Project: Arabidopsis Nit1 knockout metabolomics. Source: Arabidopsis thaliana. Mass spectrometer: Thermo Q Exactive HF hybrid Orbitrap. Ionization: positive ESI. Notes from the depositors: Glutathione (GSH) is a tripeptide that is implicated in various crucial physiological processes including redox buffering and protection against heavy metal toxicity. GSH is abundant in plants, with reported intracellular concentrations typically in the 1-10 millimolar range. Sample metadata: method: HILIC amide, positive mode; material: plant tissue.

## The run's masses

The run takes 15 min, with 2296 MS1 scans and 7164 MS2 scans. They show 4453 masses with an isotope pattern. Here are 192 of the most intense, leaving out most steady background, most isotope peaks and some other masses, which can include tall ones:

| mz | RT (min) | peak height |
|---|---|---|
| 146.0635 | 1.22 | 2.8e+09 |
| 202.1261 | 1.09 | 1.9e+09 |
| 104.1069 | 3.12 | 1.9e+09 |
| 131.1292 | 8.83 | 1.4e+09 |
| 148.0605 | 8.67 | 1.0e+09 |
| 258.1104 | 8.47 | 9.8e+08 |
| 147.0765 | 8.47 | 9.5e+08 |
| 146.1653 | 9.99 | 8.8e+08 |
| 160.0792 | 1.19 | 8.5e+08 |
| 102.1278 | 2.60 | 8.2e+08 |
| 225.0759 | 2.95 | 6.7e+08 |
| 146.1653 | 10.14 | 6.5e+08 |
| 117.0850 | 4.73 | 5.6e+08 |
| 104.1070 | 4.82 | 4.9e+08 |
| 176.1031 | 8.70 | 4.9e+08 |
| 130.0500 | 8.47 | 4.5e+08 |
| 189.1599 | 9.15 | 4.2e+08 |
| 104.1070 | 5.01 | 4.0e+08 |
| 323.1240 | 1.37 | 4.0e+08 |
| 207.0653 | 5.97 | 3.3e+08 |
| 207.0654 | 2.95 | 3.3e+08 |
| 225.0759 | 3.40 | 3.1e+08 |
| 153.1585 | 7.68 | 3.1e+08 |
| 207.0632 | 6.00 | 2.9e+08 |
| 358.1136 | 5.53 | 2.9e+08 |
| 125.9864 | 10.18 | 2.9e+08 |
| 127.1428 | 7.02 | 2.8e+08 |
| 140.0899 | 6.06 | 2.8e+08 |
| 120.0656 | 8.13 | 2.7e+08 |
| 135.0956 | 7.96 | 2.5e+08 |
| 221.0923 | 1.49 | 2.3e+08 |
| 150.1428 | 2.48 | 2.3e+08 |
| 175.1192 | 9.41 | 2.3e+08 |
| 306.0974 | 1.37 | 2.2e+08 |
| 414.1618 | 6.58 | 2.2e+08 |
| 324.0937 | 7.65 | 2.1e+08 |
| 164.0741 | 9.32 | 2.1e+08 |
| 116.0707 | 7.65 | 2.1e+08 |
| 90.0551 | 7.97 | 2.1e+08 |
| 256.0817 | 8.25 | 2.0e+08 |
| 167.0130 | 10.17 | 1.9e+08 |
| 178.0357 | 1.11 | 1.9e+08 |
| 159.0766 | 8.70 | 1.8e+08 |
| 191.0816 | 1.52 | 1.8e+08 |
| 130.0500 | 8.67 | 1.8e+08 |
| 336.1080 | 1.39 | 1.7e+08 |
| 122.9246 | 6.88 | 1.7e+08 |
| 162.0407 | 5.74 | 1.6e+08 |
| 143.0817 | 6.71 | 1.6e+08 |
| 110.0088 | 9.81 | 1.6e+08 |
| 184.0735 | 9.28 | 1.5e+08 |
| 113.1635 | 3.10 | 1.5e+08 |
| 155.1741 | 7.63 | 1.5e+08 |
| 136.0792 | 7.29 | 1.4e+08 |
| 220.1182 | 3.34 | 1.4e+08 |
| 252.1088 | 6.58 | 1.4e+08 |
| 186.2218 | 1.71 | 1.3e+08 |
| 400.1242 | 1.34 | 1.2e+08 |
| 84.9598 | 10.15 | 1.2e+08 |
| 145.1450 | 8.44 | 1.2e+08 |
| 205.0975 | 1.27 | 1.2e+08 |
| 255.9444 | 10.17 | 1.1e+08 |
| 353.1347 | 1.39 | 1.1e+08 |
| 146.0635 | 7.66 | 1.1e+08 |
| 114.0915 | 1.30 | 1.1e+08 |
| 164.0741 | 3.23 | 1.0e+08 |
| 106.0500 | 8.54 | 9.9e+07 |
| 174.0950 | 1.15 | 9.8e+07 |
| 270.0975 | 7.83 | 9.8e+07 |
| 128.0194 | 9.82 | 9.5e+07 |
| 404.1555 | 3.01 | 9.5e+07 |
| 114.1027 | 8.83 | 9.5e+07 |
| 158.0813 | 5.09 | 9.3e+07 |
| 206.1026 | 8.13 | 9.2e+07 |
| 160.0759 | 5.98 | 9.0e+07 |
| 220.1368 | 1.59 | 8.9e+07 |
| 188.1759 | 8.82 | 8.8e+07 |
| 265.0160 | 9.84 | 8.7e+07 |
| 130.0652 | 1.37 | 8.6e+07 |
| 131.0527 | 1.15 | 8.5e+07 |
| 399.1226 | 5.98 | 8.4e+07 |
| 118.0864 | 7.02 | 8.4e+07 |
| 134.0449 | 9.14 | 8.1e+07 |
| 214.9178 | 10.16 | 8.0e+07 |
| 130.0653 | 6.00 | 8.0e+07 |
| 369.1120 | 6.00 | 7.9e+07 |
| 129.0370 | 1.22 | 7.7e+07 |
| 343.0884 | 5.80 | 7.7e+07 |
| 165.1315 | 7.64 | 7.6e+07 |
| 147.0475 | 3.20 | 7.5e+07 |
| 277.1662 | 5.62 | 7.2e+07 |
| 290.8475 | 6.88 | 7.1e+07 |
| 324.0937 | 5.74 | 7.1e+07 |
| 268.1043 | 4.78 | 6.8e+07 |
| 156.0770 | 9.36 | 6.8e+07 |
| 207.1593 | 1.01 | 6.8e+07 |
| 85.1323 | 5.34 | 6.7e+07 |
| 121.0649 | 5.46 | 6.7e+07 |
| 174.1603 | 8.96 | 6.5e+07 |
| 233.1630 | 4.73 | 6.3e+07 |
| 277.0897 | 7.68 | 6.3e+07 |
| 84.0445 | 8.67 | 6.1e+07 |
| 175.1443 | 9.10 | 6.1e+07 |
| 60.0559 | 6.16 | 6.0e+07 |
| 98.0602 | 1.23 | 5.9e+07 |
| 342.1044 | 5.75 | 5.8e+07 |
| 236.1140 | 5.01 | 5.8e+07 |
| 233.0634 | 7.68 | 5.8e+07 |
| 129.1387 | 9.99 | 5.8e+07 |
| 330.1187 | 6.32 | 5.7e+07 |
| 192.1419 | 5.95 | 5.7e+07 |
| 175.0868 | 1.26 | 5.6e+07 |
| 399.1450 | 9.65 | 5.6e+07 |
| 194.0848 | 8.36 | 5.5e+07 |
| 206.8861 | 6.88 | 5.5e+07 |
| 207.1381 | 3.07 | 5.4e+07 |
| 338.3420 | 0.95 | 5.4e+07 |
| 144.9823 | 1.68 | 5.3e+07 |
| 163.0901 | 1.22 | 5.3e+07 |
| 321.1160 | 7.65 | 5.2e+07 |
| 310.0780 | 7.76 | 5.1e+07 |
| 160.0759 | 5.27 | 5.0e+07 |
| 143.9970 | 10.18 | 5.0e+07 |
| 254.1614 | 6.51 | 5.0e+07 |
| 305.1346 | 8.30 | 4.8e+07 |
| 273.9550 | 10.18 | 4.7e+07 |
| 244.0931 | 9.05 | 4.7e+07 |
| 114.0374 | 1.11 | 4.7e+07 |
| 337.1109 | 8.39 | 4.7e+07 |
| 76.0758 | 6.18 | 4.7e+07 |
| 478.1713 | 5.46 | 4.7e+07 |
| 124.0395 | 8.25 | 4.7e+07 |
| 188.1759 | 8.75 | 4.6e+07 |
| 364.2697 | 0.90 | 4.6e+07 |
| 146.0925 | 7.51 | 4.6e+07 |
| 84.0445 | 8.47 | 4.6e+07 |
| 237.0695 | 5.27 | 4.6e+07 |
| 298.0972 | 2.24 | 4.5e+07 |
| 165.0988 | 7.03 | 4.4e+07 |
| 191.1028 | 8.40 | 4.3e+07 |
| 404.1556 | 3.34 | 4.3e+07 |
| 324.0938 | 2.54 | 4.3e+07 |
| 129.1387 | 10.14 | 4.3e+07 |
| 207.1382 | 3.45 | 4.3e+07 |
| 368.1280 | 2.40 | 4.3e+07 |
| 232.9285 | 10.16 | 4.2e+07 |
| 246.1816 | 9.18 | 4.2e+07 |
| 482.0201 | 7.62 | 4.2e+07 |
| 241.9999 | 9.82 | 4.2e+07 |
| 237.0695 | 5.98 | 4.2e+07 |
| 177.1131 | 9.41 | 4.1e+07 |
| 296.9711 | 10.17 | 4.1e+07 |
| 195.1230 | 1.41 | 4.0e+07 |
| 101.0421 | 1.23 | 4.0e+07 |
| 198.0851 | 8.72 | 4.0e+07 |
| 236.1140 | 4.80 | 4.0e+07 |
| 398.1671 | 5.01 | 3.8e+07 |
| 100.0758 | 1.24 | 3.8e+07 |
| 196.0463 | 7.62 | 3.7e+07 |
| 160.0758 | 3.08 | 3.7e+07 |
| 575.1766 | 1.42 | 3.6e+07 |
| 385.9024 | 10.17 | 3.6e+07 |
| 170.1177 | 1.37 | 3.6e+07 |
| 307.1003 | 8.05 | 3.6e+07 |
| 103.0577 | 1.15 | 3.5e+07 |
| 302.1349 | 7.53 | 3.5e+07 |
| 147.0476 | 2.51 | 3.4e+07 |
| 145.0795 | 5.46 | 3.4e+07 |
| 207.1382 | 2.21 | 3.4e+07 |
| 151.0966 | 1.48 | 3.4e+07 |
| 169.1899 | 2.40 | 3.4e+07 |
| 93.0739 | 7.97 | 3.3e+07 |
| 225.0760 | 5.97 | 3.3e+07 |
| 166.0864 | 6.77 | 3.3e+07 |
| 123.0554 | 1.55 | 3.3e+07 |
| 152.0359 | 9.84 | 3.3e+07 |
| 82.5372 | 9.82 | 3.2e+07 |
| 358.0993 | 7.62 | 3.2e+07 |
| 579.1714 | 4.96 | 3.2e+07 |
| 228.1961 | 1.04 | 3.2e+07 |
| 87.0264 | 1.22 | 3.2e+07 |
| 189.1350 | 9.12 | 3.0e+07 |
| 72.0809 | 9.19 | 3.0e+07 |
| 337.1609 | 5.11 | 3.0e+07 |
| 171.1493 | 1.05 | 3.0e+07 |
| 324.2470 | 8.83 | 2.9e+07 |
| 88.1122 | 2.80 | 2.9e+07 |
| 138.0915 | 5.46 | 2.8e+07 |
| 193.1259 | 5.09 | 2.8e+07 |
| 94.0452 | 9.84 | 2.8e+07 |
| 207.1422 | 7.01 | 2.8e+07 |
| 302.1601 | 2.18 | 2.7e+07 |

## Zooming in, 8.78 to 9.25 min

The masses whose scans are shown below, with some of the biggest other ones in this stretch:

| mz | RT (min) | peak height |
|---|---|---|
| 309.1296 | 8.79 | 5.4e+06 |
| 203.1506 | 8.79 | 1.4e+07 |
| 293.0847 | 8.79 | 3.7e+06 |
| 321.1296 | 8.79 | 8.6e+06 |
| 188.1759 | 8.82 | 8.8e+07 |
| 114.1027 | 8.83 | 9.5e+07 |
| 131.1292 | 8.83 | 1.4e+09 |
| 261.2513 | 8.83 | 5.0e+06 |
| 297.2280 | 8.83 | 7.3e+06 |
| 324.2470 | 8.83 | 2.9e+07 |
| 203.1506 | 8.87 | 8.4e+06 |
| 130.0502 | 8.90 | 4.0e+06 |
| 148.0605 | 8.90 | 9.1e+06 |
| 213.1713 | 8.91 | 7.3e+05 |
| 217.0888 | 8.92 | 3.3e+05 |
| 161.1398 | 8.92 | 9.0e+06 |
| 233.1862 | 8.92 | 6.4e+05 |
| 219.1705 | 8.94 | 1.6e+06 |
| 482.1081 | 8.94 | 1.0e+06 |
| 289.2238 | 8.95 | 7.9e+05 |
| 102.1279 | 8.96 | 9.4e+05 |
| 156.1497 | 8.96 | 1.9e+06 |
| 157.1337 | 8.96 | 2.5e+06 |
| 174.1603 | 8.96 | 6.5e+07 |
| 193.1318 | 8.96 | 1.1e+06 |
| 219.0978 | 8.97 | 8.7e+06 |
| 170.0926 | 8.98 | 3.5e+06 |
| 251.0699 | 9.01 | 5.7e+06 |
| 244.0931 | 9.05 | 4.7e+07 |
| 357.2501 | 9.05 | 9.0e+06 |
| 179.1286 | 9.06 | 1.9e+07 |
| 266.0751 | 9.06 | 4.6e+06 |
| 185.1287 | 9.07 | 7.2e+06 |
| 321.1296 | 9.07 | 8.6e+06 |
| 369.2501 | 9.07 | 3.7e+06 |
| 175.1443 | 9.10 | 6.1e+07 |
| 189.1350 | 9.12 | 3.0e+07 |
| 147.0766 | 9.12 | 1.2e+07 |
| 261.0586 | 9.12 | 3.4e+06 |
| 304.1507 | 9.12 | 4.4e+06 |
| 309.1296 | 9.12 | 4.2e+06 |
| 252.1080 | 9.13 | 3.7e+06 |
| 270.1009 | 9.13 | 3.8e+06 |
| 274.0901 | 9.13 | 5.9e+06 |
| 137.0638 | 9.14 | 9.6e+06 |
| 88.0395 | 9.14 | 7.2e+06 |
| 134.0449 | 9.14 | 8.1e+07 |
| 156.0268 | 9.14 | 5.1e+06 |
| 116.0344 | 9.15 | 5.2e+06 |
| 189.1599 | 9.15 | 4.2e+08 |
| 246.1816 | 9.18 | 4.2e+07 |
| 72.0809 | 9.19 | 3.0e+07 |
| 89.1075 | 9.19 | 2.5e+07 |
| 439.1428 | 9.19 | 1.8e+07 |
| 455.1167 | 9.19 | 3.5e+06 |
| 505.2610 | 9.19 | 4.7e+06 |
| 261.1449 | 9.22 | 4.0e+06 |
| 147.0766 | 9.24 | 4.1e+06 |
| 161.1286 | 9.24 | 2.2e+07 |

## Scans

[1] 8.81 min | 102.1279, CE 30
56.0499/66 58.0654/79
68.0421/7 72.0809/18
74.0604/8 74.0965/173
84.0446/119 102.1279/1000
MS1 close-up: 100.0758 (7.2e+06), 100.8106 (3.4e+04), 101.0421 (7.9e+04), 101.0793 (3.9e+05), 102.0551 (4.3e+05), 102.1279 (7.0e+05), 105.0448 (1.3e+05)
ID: Assigned product ions: 74.0965 C4H12N+, 72.0809 C4H10N+, 58.0654 C3H8N+. [M+H]+ of C6H15N, probably Triethylamine, CCN(CC)CC. Estimated probability 0.78. Likely class: Organonitrogen compounds.
Candidates for C6H15N [M+H]+, with the chance of each: Triethylamine, CCN(CC)CC 0.78; something else 0.22

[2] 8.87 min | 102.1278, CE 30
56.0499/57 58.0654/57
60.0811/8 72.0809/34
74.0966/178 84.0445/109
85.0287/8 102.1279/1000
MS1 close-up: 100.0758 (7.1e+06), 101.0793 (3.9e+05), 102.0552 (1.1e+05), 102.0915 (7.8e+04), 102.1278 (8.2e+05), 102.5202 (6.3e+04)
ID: Assigned product ions: 74.0966 C4H12N+, 72.0809 C4H10N+, 58.0654 C3H8N+. [M+H]+ of C6H15N, probably Triethylamine, CCN(CC)CC. Estimated probability 0.78.
Candidates for C6H15N [M+H]+, with the chance of each: Triethylamine, CCN(CC)CC 0.78; something else 0.22

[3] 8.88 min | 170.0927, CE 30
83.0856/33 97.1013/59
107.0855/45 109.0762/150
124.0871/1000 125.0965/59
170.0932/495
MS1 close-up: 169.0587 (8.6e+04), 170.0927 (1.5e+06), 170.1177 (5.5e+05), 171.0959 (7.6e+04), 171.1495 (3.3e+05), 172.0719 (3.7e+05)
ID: Peaks explained: 124.0871 C6H10N3+, 109.0762 C6H9N2+. [M+H]+ of C7H11N3O2, probably 1-Methyl-L-histidine, Cn1cnc(CC(N)C(=O)O)c1. Estimated probability 0.77.
Candidates for C7H11N3O2 [M+H]+, with the chance of each: 1-Methyl-L-histidine, Cn1cnc(CC(N)C(=O)O)c1 0.77; 3-methylhistidine, Cn1cncc1CC(N)C(=O)O 0.04; something else 0.19

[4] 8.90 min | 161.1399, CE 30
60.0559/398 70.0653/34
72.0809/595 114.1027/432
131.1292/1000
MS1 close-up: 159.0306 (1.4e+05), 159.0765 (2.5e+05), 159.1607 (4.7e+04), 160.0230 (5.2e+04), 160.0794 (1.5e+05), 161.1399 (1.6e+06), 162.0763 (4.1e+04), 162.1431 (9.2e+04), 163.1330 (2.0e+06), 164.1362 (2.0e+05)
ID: Fragments: 131.1292 C5H15N4+, 114.1027 C5H12N3+, 72.0809 C4H10N+. C6H17N4O+; most likely C6H16N4O as [M+H]+. No structure assigned. Estimated probability 0.99.
Candidates for C6H16N4O [M+H]+, with the chance of each: NC(N)=NCCCCNCO (in silico) 0.15; NCCCCN=C(N)NCO (in silico) 0.05; something else 0.80

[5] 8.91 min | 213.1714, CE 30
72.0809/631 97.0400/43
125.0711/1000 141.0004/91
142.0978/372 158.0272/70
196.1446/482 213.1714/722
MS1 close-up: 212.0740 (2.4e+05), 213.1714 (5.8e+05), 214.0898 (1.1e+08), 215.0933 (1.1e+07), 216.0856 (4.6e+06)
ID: C10H21N4O+; most likely C10H20N4O as [M+H]+. No structure assigned. Estimated probability 0.99.

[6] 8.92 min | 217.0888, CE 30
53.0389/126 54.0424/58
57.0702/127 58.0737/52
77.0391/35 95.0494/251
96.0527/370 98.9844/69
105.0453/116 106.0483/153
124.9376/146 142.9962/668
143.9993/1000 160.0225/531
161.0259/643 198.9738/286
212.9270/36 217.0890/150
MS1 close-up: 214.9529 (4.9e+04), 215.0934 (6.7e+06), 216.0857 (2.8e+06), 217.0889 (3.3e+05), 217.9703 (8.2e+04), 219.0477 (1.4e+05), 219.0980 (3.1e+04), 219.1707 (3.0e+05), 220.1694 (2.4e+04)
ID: Probably not a sample metabolite as such: magnesium adduct ion, MgC4H16N3O4Na+. Estimated probability 0.55.

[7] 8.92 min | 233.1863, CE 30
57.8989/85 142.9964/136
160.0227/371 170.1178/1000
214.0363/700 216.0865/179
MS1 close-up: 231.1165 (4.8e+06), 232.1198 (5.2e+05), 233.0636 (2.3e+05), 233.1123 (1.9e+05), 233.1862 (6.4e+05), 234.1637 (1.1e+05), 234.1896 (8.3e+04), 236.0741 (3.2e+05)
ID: Tentative composition C11H25N2O3+.

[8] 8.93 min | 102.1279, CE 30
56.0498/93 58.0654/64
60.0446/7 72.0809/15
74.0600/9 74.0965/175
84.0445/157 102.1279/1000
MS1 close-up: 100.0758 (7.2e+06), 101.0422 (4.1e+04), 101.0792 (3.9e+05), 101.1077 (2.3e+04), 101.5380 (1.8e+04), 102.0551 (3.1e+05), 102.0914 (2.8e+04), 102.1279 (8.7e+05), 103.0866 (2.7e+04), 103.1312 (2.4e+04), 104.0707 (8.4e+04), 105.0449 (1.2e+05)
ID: Fragment formulas: 74.0965 C4H12N+, 58.0654 C3H8N+. [M+H]+ of C6H15N, probably Triethylamine, CCN(CC)CC.

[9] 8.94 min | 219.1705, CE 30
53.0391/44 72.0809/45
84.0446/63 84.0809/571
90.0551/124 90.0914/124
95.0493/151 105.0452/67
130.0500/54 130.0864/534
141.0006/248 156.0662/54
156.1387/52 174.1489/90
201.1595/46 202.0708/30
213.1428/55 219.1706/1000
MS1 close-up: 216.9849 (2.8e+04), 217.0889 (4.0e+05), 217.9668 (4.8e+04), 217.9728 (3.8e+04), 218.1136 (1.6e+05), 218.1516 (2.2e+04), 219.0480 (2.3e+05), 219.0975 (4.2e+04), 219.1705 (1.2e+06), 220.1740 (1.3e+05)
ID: Fragments: 130.0864 C6H12NO2+, 84.0809 C5H10N+. C10H23N2O3+; most likely C10H22N2O3 as [M+H]+. No structure assigned. Estimated probability 0.99.
Candidates for C10H22N2O3 [M+H]+, with the chance of each: CCC(O)CNCCCCC(N)C(=O)O (in silico) 0.05; CC(O)C(C)NCCCCC(N)C(=O)O (in silico) 0.04; NC(CCCCNCCCCO)C(=O)O (in silico) 0.03; something else 0.88

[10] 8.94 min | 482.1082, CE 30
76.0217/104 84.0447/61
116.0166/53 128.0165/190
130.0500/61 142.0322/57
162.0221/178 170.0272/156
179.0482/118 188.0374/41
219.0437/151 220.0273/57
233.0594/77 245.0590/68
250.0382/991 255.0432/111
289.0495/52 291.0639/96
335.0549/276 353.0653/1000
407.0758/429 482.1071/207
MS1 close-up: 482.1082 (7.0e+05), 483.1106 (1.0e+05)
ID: Fragments: 407.0758 C14H19N2O10S+, 353.0653 C11H17N2O9S+, 250.0382 C8H12NO6S+. C16H24N3O12S+; most likely C16H23N3O12S as [M+H]+. No structure assigned. Estimated probability 0.99. Likely class: Carboxylic acids and derivatives.

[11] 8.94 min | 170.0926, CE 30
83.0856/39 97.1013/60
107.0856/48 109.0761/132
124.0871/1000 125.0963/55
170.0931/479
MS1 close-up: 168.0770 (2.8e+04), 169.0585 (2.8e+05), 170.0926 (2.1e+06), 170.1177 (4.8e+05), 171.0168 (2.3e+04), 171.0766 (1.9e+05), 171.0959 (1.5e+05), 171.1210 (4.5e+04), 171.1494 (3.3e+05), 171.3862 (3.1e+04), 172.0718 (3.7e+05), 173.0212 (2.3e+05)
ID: [M+H]+ of C7H11N3O2, probably 1-Methyl-L-histidine, Cn1cnc(CC(N)C(=O)O)c1. Estimated probability 0.77.
Candidates for C7H11N3O2 [M+H]+, with the chance of each: 1-Methyl-L-histidine, Cn1cnc(CC(N)C(=O)O)c1 0.77; 3-methylhistidine, Cn1cncc1CC(N)C(=O)O 0.04; something else 0.19

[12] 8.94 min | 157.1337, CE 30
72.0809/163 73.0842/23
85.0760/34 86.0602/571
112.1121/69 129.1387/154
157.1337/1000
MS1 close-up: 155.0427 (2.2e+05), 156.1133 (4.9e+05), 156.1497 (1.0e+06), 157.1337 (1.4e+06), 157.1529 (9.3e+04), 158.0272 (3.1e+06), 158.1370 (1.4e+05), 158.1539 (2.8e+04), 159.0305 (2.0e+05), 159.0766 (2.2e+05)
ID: Assigned product ions: 129.1387 C7H17N2+, 86.0602 C4H8NO+, 72.0809 C4H10N+. The ion is C8H17N2O+. Estimated probability 1.00.

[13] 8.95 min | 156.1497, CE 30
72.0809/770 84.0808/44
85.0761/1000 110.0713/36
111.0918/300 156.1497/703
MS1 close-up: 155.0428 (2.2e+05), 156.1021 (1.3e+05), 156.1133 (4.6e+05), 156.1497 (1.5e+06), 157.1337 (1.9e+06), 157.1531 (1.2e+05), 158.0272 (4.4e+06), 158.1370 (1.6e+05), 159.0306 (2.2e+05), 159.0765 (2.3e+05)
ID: Fragment formulas: 111.0918 C6H11N2+, 85.0761 C4H9N2+, 72.0809 C4H10N+. The ion is C8H18N3+. Estimated probability 1.00.

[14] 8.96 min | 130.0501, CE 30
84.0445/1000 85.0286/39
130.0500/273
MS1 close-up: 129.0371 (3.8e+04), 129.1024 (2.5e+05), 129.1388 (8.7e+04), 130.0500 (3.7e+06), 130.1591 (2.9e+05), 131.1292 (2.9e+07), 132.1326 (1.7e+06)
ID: The ion is C5H8NO3+. Estimated probability 1.00.

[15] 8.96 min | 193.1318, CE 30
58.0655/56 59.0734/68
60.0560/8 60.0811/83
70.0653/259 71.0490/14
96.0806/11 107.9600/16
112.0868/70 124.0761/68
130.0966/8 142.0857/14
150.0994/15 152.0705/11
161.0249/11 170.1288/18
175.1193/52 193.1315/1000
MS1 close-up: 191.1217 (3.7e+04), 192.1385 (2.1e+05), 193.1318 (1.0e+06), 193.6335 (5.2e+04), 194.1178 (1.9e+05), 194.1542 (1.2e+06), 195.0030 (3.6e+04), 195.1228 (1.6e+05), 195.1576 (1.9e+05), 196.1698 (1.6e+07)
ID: Tentative composition C9H18N2NaO+. This ion alone may not settle the call. Estimated probability 0.80.

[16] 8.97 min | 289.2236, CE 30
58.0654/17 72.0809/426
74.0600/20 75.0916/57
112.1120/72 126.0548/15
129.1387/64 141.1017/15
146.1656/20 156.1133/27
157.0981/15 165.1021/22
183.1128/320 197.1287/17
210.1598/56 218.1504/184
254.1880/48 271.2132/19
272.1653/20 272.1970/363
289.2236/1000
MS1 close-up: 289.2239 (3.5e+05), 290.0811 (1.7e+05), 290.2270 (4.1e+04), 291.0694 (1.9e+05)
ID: Assigned ions: 272.1970 C13H26N3O3+, 218.1504 C9H20N3O3+, 129.1387 C7H17N2+, 112.1120 C7H14N+, 75.0916 C3H11N2+, 72.0809 C4H10N+. C13H29N4O3+; most likely C13H28N4O3 as [M+H]+. No structure assigned. Estimated probability 0.98.

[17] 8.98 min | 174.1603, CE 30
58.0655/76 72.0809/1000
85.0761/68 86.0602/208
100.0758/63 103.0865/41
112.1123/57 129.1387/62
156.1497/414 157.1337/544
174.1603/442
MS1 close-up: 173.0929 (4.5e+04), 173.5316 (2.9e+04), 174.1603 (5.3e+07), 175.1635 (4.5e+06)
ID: Fragments: 157.1337 C8H17N2O+, 156.1497 C8H18N3+, 72.0809 C4H10N+. Level 3: related to the [M+H]+ ion of 3-hydroxypropionyl spermidine, NCCCNCCCCNC(=O)CCO, with -C2H4O (-44.0262 Da). 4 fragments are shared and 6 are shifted. Ion C8H20N3O+, neutral C8H19N3O. The link is tentative.

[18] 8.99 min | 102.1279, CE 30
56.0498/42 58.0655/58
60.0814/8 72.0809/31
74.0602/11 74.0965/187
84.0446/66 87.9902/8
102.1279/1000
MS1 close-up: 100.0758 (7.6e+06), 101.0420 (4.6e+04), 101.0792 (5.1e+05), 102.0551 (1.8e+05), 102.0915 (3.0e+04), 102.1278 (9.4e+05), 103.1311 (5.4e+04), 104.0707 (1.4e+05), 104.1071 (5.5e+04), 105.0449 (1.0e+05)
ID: Fragments: 74.0965 C4H12N+, 72.0809 C4H10N+, 58.0655 C3H8N+. Tentatively Triethylamine, CCN(CC)CC or a related isomer (C6H15N, [M+H]+). Estimated probability 0.50.
Candidates for C6H15N [M+H]+, with the chance of each: Triethylamine, CCN(CC)CC 0.45; something else 0.55

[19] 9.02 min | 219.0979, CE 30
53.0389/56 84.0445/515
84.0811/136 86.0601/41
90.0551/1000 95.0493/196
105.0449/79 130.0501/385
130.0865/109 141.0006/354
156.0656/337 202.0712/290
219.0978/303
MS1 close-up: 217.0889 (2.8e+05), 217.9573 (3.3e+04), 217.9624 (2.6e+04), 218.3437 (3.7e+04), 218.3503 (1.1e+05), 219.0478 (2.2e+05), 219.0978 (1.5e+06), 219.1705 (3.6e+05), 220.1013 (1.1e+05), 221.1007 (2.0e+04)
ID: Peaks explained: 130.0501 C5H8NO3+, 90.0551 C3H8NO2+, 84.0445 C4H6NO+. [M+H]+ of C8H14N2O5, probably gamma-glutamyl-beta-alanine, NC(CCC(=O)NCCC(=O)O)C(=O)O. Estimated probability 0.77.
Candidates for C8H14N2O5 [M+H]+, with the chance of each: gamma-glutamyl-beta-alanine, NC(CCC(=O)NCCC(=O)O)C(=O)O 0.77; CC(NC(=O)CCC(N)C(=O)O)C(=O)O 0.04; something else 0.19

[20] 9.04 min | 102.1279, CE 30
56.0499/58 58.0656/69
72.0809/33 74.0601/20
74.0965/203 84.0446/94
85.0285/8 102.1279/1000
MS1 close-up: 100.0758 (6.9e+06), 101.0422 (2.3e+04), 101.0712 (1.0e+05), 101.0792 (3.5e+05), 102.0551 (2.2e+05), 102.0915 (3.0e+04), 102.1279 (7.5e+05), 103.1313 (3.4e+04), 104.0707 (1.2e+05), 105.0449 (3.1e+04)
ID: Assigned ions: 74.0965 C4H12N+, 72.0809 C4H10N+, 58.0656 C3H8N+. [M+H]+ of C6H15N, probably Triethylamine, CCN(CC)CC. Estimated probability 0.79.
Candidates for C6H15N [M+H]+, with the chance of each: Triethylamine, CCN(CC)CC 0.79; something else 0.21

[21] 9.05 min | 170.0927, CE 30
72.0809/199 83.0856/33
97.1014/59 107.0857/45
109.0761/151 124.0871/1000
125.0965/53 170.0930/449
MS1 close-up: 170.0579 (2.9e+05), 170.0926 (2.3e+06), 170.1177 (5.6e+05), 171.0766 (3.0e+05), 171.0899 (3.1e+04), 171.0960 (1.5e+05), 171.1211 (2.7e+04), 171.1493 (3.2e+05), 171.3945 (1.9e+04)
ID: Peaks explained: 124.0871 C6H10N3+, 72.0809 C4H10N+. [M+H]+ of C7H11N3O2, probably 1-Methyl-L-histidine, Cn1cnc(CC(N)C(=O)O)c1. Estimated probability 0.77.
Candidates for C7H11N3O2 [M+H]+, with the chance of each: 1-Methyl-L-histidine, Cn1cnc(CC(N)C(=O)O)c1 0.77; 3-methylhistidine, Cn1cncc1CC(N)C(=O)O 0.04; something else 0.19

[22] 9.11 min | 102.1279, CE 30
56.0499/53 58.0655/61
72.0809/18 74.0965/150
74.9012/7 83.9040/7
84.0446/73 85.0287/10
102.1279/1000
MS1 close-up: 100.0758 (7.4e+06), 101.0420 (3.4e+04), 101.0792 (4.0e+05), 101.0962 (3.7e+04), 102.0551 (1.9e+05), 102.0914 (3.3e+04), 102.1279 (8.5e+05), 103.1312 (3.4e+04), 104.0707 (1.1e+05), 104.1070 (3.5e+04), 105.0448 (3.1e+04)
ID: [M+H]+ of C6H15N, probably Triethylamine, CCN(CC)CC. Estimated probability 0.78.
Candidates for C6H15N [M+H]+, with the chance of each: Triethylamine, CCN(CC)CC 0.78; something else 0.22

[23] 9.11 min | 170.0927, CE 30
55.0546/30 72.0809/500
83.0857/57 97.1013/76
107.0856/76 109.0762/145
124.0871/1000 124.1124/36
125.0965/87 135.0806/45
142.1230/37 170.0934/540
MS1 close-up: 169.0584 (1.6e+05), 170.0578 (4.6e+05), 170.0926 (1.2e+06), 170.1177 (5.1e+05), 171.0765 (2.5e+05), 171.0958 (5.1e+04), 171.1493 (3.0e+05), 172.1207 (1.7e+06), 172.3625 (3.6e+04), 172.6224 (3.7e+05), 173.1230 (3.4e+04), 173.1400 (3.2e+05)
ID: Fragments: 124.0871 C6H10N3+, 109.0762 C6H9N2+, 83.0857 C6H11+, 72.0809 C4H10N+. [M+H]+ of C7H11N3O2, probably 1-Methyl-L-histidine, Cn1cnc(CC(N)C(=O)O)c1. Estimated probability 0.75.
Candidates for C7H11N3O2 [M+H]+, with the chance of each: 1-Methyl-L-histidine, Cn1cnc(CC(N)C(=O)O)c1 0.75; 3-methylhistidine, Cn1cncc1CC(N)C(=O)O 0.04; something else 0.21

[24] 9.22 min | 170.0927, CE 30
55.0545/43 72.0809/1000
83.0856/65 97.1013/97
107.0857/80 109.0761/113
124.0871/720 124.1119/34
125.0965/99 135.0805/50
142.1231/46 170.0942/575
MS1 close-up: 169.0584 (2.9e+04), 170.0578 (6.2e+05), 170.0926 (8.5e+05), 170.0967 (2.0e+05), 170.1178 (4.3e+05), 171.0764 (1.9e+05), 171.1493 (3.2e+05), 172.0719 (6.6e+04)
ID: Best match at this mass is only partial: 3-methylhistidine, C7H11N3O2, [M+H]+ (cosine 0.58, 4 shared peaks). Formula candidates: C7H12N3O2+, score 0.81. The first would be C7H11N3O2 as [M+H]+. Assuming C7H12N3O2+: peaks explained: 124.0871 C6H10N3+, 109.0761 C6H9N2+, 83.0856 C6H11+, 72.0809 C4H10N+, 55.0545 C4H7+. Neutral losses: CH2O2 to 124.0871. The spectrum may be mixed.

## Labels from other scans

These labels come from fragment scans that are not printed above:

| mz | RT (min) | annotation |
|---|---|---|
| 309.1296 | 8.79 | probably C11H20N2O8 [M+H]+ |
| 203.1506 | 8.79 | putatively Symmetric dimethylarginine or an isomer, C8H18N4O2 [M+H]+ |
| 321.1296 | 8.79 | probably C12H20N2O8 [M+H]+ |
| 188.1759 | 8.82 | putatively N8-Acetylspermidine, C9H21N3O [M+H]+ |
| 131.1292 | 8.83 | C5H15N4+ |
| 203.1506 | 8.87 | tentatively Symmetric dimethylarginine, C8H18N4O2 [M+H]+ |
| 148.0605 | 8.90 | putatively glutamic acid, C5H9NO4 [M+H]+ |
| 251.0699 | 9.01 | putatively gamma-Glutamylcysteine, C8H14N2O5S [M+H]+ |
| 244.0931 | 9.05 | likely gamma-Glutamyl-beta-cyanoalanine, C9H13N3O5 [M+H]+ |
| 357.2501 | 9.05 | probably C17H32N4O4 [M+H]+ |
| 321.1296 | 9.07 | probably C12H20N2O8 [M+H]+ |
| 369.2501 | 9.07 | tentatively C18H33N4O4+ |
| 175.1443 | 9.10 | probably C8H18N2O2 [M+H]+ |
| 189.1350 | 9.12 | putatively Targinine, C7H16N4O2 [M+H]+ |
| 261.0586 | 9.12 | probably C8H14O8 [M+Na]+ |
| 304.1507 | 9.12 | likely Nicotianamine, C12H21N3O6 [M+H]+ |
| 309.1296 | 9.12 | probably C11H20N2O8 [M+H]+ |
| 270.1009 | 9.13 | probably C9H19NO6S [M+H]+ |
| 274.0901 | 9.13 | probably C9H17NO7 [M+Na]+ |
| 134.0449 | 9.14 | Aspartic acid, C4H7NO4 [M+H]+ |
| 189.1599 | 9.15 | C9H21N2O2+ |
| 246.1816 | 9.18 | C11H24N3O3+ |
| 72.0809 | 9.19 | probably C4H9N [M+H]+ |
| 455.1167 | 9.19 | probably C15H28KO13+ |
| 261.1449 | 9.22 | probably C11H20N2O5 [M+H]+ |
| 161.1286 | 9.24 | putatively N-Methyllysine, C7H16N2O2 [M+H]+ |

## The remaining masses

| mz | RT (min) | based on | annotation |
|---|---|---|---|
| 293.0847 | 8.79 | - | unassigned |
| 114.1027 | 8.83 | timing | probably [M+H-NH3]+ of the molecule that gives 131.1292 (C5H14N4) |
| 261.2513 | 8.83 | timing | probably [2M+H]+ of the molecule that gives 131.1292 (C5H14N4) |
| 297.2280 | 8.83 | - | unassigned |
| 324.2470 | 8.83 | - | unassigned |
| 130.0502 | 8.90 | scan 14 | C5H8NO3+ |
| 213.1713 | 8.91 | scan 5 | probably C10H20N4O [M+H]+ |
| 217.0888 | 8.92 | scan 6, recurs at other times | probably a magnesium adduct ion (perhaps background, or a peak's tail) |
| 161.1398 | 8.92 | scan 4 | probably C6H16N4O [M+H]+ |
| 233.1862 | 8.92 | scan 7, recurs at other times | tentatively C11H25N2O3+ (perhaps background, or a peak's tail) |
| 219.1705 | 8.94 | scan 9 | probably C10H22N2O3 [M+H]+ |
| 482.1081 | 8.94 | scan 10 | probably C16H23N3O12S [M+H]+ |
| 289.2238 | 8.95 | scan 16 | probably C13H28N4O3 [M+H]+ |
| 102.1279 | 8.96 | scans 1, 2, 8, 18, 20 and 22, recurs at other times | likely Triethylamine, C6H15N [M+H]+, usually a lab contaminant (perhaps background, or a peak's tail) |
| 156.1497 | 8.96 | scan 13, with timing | probably [M+H-H2O]+ of the molecule that gives 174.1603 (C8H19N3O) |
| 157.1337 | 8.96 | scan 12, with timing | probably [M+H-NH3]+ of the molecule that gives 174.1603 (C8H19N3O) |
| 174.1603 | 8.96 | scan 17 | probably C8H19N3O [M+H]+ |
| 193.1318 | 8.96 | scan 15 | tentatively C9H18N2NaO+ |
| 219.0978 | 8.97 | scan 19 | likely gamma-glutamyl-beta-alanine, C8H14N2O5 [M+H]+ |
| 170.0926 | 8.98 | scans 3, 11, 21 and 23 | likely 1-Methyl-L-histidine, C7H11N3O2 [M+H]+ |
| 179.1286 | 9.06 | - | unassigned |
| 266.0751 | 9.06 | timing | probably [M+Na]+ of the molecule that gives 244.0931 (likely gamma-Glutamyl-beta-cyanoalanine) |
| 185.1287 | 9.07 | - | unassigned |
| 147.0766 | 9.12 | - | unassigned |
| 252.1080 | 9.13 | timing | probably [M+H]+ of the molecule that gives 274.0901 (C9H17NO7) |
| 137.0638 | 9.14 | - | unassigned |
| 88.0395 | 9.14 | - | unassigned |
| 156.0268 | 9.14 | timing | probably [M+Na]+ of the molecule that gives 134.0449 (Aspartic acid) |
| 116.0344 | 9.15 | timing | probably [M+H-H2O]+ of the molecule that gives 134.0449 (Aspartic acid) |
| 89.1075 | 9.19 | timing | probably [M+NH4]+ of the molecule that gives 72.0809 (C4H9N) |
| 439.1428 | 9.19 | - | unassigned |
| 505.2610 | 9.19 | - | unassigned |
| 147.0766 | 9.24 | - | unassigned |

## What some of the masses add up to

- At 8.83 min, 3 masses probably come from one molecule, C5H14N4: 131.1292 [M+H]+, 261.2513 [2M+H]+ and 114.1027 [M+H-NH3]+.
- At 8.96 min, 3 masses probably come from one molecule, C8H19N3O: 174.1603 [M+H]+, 156.1497 [M+H-H2O]+ and 157.1337 [M+H-NH3]+.
- At 9.05 min, 2 masses probably come from one molecule, likely gamma-Glutamyl-beta-cyanoalanine (C9H13N3O5): 244.0931 [M+H]+ and 266.0751 [M+Na]+.
- At 9.13 min, 2 masses probably come from one molecule, C9H17NO7: 274.0901 [M+Na]+ and 252.1080 [M+H]+.
- At 9.14 min, 3 masses probably come from one molecule, Aspartic acid (C4H7NO4): 134.0449 [M+H]+, 156.0268 [M+Na]+ and 116.0344 [M+H-H2O]+.
- At 9.19 min, 2 masses probably come from one molecule, C4H9N: 72.0809 [M+H]+ and 89.1075 [M+NH4]+.